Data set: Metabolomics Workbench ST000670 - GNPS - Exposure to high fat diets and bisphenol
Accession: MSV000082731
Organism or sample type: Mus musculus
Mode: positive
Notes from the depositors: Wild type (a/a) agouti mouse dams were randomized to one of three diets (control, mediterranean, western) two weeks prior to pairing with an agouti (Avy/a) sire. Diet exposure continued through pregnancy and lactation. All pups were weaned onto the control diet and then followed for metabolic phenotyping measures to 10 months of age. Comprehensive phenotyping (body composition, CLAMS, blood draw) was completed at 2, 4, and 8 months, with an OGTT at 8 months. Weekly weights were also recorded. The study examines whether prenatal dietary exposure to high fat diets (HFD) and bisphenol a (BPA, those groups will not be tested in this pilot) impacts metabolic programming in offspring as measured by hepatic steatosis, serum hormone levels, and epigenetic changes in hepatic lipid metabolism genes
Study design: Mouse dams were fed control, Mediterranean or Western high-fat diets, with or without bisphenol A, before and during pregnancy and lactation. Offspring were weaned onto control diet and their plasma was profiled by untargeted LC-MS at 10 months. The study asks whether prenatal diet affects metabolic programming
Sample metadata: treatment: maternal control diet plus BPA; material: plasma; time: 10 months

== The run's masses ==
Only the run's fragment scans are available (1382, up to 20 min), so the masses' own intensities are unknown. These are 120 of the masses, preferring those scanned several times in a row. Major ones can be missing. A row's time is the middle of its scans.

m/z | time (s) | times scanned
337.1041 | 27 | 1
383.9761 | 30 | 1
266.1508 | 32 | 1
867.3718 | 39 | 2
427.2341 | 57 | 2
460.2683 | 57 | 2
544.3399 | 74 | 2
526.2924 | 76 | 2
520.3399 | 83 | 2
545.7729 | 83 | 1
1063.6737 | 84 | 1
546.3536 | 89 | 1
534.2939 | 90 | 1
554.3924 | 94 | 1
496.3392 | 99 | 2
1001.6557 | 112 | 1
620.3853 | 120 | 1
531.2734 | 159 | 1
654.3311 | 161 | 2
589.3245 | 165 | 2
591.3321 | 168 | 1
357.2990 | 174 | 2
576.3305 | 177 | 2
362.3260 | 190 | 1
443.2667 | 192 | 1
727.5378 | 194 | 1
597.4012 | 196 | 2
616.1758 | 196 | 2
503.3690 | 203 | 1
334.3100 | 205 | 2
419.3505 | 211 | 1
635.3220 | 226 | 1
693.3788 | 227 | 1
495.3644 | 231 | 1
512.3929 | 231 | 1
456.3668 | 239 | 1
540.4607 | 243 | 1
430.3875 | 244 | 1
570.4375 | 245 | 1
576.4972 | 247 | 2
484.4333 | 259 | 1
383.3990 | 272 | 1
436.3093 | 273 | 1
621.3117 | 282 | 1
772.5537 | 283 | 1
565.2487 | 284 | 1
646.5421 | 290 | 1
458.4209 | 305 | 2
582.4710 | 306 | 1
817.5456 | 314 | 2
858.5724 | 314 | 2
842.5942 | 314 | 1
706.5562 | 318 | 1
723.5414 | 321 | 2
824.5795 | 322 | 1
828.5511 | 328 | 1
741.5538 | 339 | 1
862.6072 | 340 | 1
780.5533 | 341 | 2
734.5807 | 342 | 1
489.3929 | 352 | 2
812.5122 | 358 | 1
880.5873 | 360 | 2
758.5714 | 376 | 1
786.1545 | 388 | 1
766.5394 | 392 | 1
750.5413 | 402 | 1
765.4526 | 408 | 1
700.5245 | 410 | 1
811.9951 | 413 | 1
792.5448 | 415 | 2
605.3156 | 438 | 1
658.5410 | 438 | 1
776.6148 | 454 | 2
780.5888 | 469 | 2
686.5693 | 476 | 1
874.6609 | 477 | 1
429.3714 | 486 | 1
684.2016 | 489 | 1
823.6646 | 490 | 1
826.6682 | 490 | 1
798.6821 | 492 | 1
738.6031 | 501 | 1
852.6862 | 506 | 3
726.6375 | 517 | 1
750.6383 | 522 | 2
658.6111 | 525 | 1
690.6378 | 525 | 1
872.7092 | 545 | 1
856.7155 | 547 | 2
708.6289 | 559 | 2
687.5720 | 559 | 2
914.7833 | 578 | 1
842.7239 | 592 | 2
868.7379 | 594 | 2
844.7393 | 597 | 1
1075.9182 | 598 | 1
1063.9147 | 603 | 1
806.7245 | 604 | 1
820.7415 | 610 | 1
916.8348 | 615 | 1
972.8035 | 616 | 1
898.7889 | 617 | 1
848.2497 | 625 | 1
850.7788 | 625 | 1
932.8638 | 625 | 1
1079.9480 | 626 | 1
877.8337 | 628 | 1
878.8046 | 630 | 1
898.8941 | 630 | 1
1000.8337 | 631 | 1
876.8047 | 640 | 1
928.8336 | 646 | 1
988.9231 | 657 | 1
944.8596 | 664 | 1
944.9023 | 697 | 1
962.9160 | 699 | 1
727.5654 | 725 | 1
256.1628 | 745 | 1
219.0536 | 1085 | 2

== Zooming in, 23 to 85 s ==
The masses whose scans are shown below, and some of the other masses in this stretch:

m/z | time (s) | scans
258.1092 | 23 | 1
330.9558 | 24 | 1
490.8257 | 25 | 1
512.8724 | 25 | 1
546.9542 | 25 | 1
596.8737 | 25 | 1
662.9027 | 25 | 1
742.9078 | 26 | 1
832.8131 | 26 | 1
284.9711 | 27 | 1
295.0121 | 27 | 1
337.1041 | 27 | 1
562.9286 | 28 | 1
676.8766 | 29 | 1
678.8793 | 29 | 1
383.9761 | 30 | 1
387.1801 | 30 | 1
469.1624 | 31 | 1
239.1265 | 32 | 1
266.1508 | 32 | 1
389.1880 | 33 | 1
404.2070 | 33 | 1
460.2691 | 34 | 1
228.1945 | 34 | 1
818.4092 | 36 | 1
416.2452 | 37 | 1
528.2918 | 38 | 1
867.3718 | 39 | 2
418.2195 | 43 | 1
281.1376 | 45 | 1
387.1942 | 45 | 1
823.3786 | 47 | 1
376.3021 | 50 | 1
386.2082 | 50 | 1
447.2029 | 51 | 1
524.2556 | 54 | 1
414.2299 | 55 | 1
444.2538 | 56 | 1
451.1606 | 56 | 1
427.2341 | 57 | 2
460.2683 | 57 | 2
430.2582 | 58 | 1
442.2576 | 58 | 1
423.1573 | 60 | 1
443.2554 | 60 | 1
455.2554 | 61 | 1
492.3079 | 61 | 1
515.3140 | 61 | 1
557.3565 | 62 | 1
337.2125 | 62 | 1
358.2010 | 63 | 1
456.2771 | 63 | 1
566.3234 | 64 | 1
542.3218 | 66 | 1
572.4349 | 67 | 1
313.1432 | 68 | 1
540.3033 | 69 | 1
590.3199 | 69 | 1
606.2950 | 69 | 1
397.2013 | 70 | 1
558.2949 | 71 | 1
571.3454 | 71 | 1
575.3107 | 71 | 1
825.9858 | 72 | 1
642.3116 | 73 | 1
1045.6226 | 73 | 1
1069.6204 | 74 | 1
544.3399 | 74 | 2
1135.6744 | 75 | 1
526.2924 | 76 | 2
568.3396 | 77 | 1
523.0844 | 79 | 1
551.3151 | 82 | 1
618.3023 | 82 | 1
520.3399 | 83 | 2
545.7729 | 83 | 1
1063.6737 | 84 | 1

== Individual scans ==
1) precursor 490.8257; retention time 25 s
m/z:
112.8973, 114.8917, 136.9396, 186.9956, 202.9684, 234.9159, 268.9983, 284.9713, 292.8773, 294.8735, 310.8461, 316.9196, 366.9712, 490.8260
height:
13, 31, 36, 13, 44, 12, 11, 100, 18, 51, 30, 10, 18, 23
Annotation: Likely inorganic or metal-containing ion. Confidence 0.80.

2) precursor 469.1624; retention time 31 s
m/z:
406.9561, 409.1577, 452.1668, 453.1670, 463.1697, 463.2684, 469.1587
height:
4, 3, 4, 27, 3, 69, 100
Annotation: The ion is C24H30KO7+. This ion alone may not settle the call.

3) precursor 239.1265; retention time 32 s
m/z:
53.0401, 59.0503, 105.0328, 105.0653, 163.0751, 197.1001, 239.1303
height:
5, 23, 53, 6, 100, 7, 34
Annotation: C13H19O4+; most likely C13H18O4 as [M+H]+. No structure assigned. Confidence 0.95. Class: Benzene and substituted derivatives.

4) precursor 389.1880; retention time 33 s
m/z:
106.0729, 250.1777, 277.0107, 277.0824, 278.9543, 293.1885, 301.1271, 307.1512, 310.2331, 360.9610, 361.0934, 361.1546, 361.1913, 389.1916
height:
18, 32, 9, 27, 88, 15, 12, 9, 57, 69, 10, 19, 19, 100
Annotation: Losses from the precursor: CO to 361.1913, C2H4 to 361.1546. Formula: undetermined. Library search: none.

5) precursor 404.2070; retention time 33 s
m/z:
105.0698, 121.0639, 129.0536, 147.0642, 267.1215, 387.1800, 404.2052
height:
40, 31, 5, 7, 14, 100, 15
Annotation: Assigned ions: 387.1800 C22H27O6+, 105.0698 C8H9+. C22H30NO6+; most likely C22H26O6 as [M+NH4]+. No structure assigned. Confidence 0.99.
Candidates for C22H26O6 [M+NH4]+, with the chance of each:
Cc1ccc(C2OC3COC(c4ccc(C)cc4)OC3C(C(O)CO)O2)cc1, p=0.47
Cc1cccc(C2OC3COC(c4cccc(C)c4)OC3C(C(O)CO)O2)c1, p=0.06
Cc1ccccc1C1OC2COC(c3ccccc3C)OC2C(C(O)CO)O1, p=0.05
Cc1ccc(C2OCC(C3OC(c4ccc(C)cc4)OC3C(O)CO)O2)cc1, p=0.04
not listed, p=0.38

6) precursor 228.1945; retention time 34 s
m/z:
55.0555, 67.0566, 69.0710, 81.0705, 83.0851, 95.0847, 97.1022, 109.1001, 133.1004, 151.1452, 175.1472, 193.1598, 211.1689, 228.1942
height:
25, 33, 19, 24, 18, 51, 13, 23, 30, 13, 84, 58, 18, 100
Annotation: Assigned product ions: 193.1598 C13H21O+, 175.1472 C13H19+, 133.1004 C10H13+, 95.0847 C7H11+, 81.0705 C6H9+, 55.0555 C4H7+. The ion is C13H26NO2+. Confidence 1.00. Class: Fatty Acyls.

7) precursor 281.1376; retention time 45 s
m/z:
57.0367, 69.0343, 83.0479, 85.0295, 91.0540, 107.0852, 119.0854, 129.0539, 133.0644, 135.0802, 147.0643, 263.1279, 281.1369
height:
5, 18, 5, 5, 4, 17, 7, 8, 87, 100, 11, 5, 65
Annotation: Fragment formulas: 135.0802 C9H11O+, 133.0644 C9H9O+, 107.0852 C8H11+, 69.0343 C4H5O+. The ion is C15H21O5+. Confidence 0.99.

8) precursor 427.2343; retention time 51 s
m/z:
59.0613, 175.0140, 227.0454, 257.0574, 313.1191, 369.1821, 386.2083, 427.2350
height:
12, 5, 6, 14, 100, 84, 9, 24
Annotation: Small ions: 59.0613 C2H7N2+. Tentative formulas, best first: C23H31N4O4+, score 0.33. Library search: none.

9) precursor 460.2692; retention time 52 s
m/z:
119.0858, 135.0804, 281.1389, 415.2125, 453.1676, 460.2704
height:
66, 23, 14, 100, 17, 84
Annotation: Losses from the precursor: C2H7N to 415.2125. Tentative composition C26H38NO6+. Confidence 0.59.

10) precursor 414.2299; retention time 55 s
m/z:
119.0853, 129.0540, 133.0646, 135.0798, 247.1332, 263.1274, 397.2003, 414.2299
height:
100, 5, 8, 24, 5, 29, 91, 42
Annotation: Assigned ions: 397.2003 C24H29O5+, 263.1274 C15H19O4+, 119.0853 C9H11+. The ion is C24H32NO5+. Confidence 0.99.

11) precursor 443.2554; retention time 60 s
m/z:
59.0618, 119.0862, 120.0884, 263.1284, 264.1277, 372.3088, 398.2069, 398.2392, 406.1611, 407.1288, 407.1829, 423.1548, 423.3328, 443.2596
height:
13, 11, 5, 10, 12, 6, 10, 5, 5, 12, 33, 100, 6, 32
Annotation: Small ions: 119.0862 C9H11+, 59.0618 C2H7N2+. Formula: undetermined. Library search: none.

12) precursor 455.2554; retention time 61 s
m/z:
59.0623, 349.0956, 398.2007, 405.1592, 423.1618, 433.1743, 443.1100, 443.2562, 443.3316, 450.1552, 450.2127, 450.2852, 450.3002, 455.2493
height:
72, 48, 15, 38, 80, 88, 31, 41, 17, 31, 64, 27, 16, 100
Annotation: Tentative composition C26H35N2O5+. This ion alone may not settle the call.

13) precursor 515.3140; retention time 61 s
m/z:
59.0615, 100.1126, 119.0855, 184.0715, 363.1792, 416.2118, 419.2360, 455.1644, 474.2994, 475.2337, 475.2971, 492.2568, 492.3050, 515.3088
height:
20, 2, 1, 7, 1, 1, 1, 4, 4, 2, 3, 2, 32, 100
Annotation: Small ions: 100.1126 C6H14N+, 59.0615 C2H7N2+. Formula: undetermined. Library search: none.

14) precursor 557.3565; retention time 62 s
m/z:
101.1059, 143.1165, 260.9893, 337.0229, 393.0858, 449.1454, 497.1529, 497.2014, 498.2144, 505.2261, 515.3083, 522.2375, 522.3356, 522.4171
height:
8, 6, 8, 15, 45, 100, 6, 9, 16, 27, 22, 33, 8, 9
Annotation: Losses from the precursor: C3H6 to 515.3083. Small ions: 101.1059 C5H13N2+. Formula: undetermined. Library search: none.

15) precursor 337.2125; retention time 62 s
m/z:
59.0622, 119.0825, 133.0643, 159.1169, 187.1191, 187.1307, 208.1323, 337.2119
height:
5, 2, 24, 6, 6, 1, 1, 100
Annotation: Small ions: 159.1169 C12H15+. Tentative formulas, best first: C18H29N2O4+, score 0.61. The first would be C18H28N2O4 as [M+H]+. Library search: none.

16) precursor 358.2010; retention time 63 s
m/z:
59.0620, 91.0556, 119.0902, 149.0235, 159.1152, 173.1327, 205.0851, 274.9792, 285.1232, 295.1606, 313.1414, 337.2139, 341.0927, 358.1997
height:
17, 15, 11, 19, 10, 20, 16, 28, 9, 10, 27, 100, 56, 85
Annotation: Losses from the precursor: C2H7N to 313.1414. Small ions: 173.1327 C13H17+. Formula: undetermined. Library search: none.

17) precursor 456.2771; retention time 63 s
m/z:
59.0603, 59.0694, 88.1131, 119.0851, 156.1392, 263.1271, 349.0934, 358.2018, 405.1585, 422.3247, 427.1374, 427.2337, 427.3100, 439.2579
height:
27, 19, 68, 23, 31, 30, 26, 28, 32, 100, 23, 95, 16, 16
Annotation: Small ions: 156.1392 C9H18NO+, 88.1131 C5H14N+, 59.0603 C2H7N2+. Formula: undetermined. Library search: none.

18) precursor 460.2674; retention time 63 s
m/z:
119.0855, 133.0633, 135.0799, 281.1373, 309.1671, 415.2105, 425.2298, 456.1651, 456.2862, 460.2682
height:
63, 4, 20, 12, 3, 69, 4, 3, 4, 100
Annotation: Losses from the precursor: C2H7N to 415.2105. Tentative composition C26H38NO6+. Confidence 0.59.

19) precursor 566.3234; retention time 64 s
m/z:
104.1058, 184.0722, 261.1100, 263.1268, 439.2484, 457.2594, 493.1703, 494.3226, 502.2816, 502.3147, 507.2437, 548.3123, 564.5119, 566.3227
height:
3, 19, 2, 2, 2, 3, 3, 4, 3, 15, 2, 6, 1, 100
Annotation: Losses from the precursor: H2O to 548.3123. The ion is C28H50NNaO7P+. Confidence 0.95. Class: Glycerophospholipids. A better scan would help confirm this.

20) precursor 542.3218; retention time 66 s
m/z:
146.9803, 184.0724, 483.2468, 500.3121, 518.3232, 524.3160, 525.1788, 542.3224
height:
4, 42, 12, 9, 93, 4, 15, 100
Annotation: Losses from the precursor: C2H2O to 500.3121, C3H9N to 483.2468. Assigned ions: 524.3160 C28H47NO6P+, 500.3121 C26H47NO6P+, 483.2468 C25H40O7P+, 184.0724 C5H15NO4P+. The ion is C28H49NO7P+.

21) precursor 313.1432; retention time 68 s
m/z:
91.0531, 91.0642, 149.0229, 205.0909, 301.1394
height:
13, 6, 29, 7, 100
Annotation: The ion is C19H21O4+. A better scan would help confirm this. Some main peaks are unassigned, so the spectrum may be mixed.

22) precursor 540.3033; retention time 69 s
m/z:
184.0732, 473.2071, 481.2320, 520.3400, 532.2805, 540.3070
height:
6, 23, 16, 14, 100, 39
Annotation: Losses from the precursor: C3H9N to 481.2320. Tentative composition C26H48NNaO7P+. Some main peaks are unassigned, so the spectrum may be mixed.

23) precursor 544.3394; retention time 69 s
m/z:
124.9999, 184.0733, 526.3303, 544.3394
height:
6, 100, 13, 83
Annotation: Losses from the precursor: H2O to 526.3303. A weak lead: LPC 20:4, C28H50NO7P, [M+H]+. Confidence 0.52.

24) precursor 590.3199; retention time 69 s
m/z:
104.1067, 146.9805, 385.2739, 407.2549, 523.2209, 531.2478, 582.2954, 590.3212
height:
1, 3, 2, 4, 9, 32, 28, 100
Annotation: Losses from the precursor: C3H9N to 531.2478. A weak lead: LPC 22:6, C30H50NO7P, [M+Na]+. Confidence 0.58.

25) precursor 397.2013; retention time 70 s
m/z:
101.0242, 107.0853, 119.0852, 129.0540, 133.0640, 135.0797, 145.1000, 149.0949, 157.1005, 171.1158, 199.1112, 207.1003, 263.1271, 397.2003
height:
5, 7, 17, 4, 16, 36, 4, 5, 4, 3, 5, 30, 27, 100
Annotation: Tentative composition C24H29O5+. Confidence 0.58.
Candidates for C24H30O6 [M+H-H2O]+, with the chance of each:
Dimethyldibenzylidene sorbitol, Cc1ccc(C2OC3COC(c4ccc(C)c(C)c4)OC3C(C(O)CO)O2)cc1C, p=0.10
Cc1cc(C)cc(C2OC3COC(c4cc(C)cc(C)c4)OC3C(C(O)CO)O2)c1, p=0.03
not listed, p=0.87

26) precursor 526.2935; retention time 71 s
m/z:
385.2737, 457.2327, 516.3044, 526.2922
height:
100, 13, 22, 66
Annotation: Fragments are those of a lysophosphatidylethanolamine. Mass fits LPE 22:6, C27H44NO7P, as [M+H]+.

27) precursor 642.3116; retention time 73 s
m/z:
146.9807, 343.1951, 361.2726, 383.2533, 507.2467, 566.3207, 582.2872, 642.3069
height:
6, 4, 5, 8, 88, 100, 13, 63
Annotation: Losses from the precursor: C2H4O2 to 582.2872. Tentative formulas, best first: C31H48NO13+, score 0.22. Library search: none.

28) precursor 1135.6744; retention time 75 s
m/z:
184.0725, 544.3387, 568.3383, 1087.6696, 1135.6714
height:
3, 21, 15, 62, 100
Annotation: Tentative composition C60H101N2O14P2+. This ion alone may not settle the call.

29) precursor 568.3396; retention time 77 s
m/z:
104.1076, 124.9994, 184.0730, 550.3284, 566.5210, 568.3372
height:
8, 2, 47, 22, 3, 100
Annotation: Assigned product ions: 550.3284 C30H49NO6P+, 184.0730 C5H15NO4P+, 104.1076 C5H14NO+. Fragments are those of a lysophosphatidylcholine. Mass fits LPC 22:6, C30H50NO7P, as [M+H]+.

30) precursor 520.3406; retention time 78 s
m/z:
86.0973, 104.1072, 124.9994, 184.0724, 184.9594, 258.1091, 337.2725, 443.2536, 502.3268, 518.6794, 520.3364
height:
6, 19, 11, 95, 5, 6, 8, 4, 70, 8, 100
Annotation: [M+H]+ of LPC 18:2, C26H50NO7P (rule-based lipid annotation).

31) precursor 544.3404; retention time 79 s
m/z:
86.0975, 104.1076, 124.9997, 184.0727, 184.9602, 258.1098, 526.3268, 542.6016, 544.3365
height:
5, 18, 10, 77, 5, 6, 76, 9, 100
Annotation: Fragments: 526.3268 C28H49NO6P+, 184.0727 C5H15NO4P+, 104.1076 C5H14NO+. Fragments are those of a lysophosphatidylcholine. Mass fits LPC 20:4, C28H50NO7P, as [M+H]+.

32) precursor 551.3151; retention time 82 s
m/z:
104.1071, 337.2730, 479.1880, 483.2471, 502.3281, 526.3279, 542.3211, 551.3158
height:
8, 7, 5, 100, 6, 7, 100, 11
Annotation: The ion is C30H48O7P+. This ion alone may not settle the call. Confidence 0.95.

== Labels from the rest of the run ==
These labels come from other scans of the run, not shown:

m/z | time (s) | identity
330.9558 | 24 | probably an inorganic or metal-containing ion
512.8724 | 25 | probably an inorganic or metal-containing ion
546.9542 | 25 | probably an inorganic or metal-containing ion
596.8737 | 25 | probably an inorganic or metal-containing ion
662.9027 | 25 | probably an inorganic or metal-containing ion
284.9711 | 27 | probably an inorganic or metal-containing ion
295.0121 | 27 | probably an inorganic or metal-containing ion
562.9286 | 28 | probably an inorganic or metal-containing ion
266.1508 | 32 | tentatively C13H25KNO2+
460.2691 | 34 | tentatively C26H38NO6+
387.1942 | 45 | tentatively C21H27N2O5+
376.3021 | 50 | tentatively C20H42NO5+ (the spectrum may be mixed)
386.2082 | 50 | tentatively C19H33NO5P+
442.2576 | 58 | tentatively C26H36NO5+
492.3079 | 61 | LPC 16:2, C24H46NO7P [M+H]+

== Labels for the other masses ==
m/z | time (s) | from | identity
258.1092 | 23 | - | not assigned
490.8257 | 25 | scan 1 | probably an inorganic or metal-containing ion
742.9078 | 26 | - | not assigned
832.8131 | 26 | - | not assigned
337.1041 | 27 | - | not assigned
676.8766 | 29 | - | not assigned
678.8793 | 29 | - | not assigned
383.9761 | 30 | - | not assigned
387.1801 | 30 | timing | probably [M+H]+ of the molecule that gives 404.2070 (C22H26O6)
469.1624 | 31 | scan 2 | probably C24H30KO7+
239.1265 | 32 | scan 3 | probably C13H18O4 [M+H]+
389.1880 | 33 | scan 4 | not assigned
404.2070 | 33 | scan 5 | probably C22H26O6 [M+NH4]+
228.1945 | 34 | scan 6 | C13H26NO2+
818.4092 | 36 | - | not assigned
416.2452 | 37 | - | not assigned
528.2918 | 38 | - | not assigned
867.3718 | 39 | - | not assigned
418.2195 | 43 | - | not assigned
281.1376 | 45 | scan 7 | C15H21O5+
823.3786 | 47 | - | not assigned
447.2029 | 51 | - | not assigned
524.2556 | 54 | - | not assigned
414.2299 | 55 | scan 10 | C24H32NO5+
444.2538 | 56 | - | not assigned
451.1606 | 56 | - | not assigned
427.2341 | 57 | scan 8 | not assigned
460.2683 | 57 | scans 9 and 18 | tentatively C26H38NO6+
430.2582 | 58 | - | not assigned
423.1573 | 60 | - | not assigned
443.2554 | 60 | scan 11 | not assigned
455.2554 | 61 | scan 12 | tentatively C26H35N2O5+
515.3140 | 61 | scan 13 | not assigned
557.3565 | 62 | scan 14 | not assigned
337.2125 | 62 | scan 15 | not assigned
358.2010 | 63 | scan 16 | not assigned
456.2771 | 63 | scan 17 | not assigned
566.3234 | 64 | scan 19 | probably C28H50NNaO7P+
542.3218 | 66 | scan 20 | probably C28H49NO7P+
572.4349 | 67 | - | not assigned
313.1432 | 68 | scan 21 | probably C19H21O4+ (the spectrum may be mixed)
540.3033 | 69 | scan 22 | tentatively C26H48NNaO7P+ (the spectrum may be mixed)
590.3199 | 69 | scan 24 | tentatively LPC 22:6, C30H50NO7P [M+Na]+
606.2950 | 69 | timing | probably [M+K]+ of the molecule that gives 590.3199 (tentatively LPC 22:6)
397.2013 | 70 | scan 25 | tentatively C24H29O5+
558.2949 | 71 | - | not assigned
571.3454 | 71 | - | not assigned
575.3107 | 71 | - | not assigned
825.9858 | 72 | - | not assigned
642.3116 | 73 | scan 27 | not assigned
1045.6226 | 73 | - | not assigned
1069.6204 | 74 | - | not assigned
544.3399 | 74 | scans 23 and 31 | LPC 20:4, C28H50NO7P [M+H]+
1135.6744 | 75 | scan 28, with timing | probably [2M+H]+ of the molecule that gives 568.3396 (LPC 22:6)
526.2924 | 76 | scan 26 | LPE 22:6, C27H44NO7P [M+H]+
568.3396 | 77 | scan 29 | LPC 22:6, C30H50NO7P [M+H]+
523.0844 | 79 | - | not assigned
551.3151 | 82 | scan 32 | probably C30H48O7P+
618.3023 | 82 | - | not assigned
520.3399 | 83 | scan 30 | LPC 18:2, C26H50NO7P [M+H]+
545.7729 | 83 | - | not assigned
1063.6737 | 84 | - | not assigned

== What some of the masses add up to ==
- At 33 s, 2 masses probably come from one molecule, C22H26O6: 404.2070 [M+NH4]+ and 387.1801 [M+H]+.
- At 69 s, 2 masses probably come from one molecule, tentatively LPC 22:6 (C30H50NO7P): 590.3199 [M+Na]+ and 606.2950 [M+K]+.
- At 77 s, 2 masses probably come from one molecule, LPC 22:6 (C30H50NO7P): 568.3396 [M+H]+ and 1135.6744 [2M+H]+.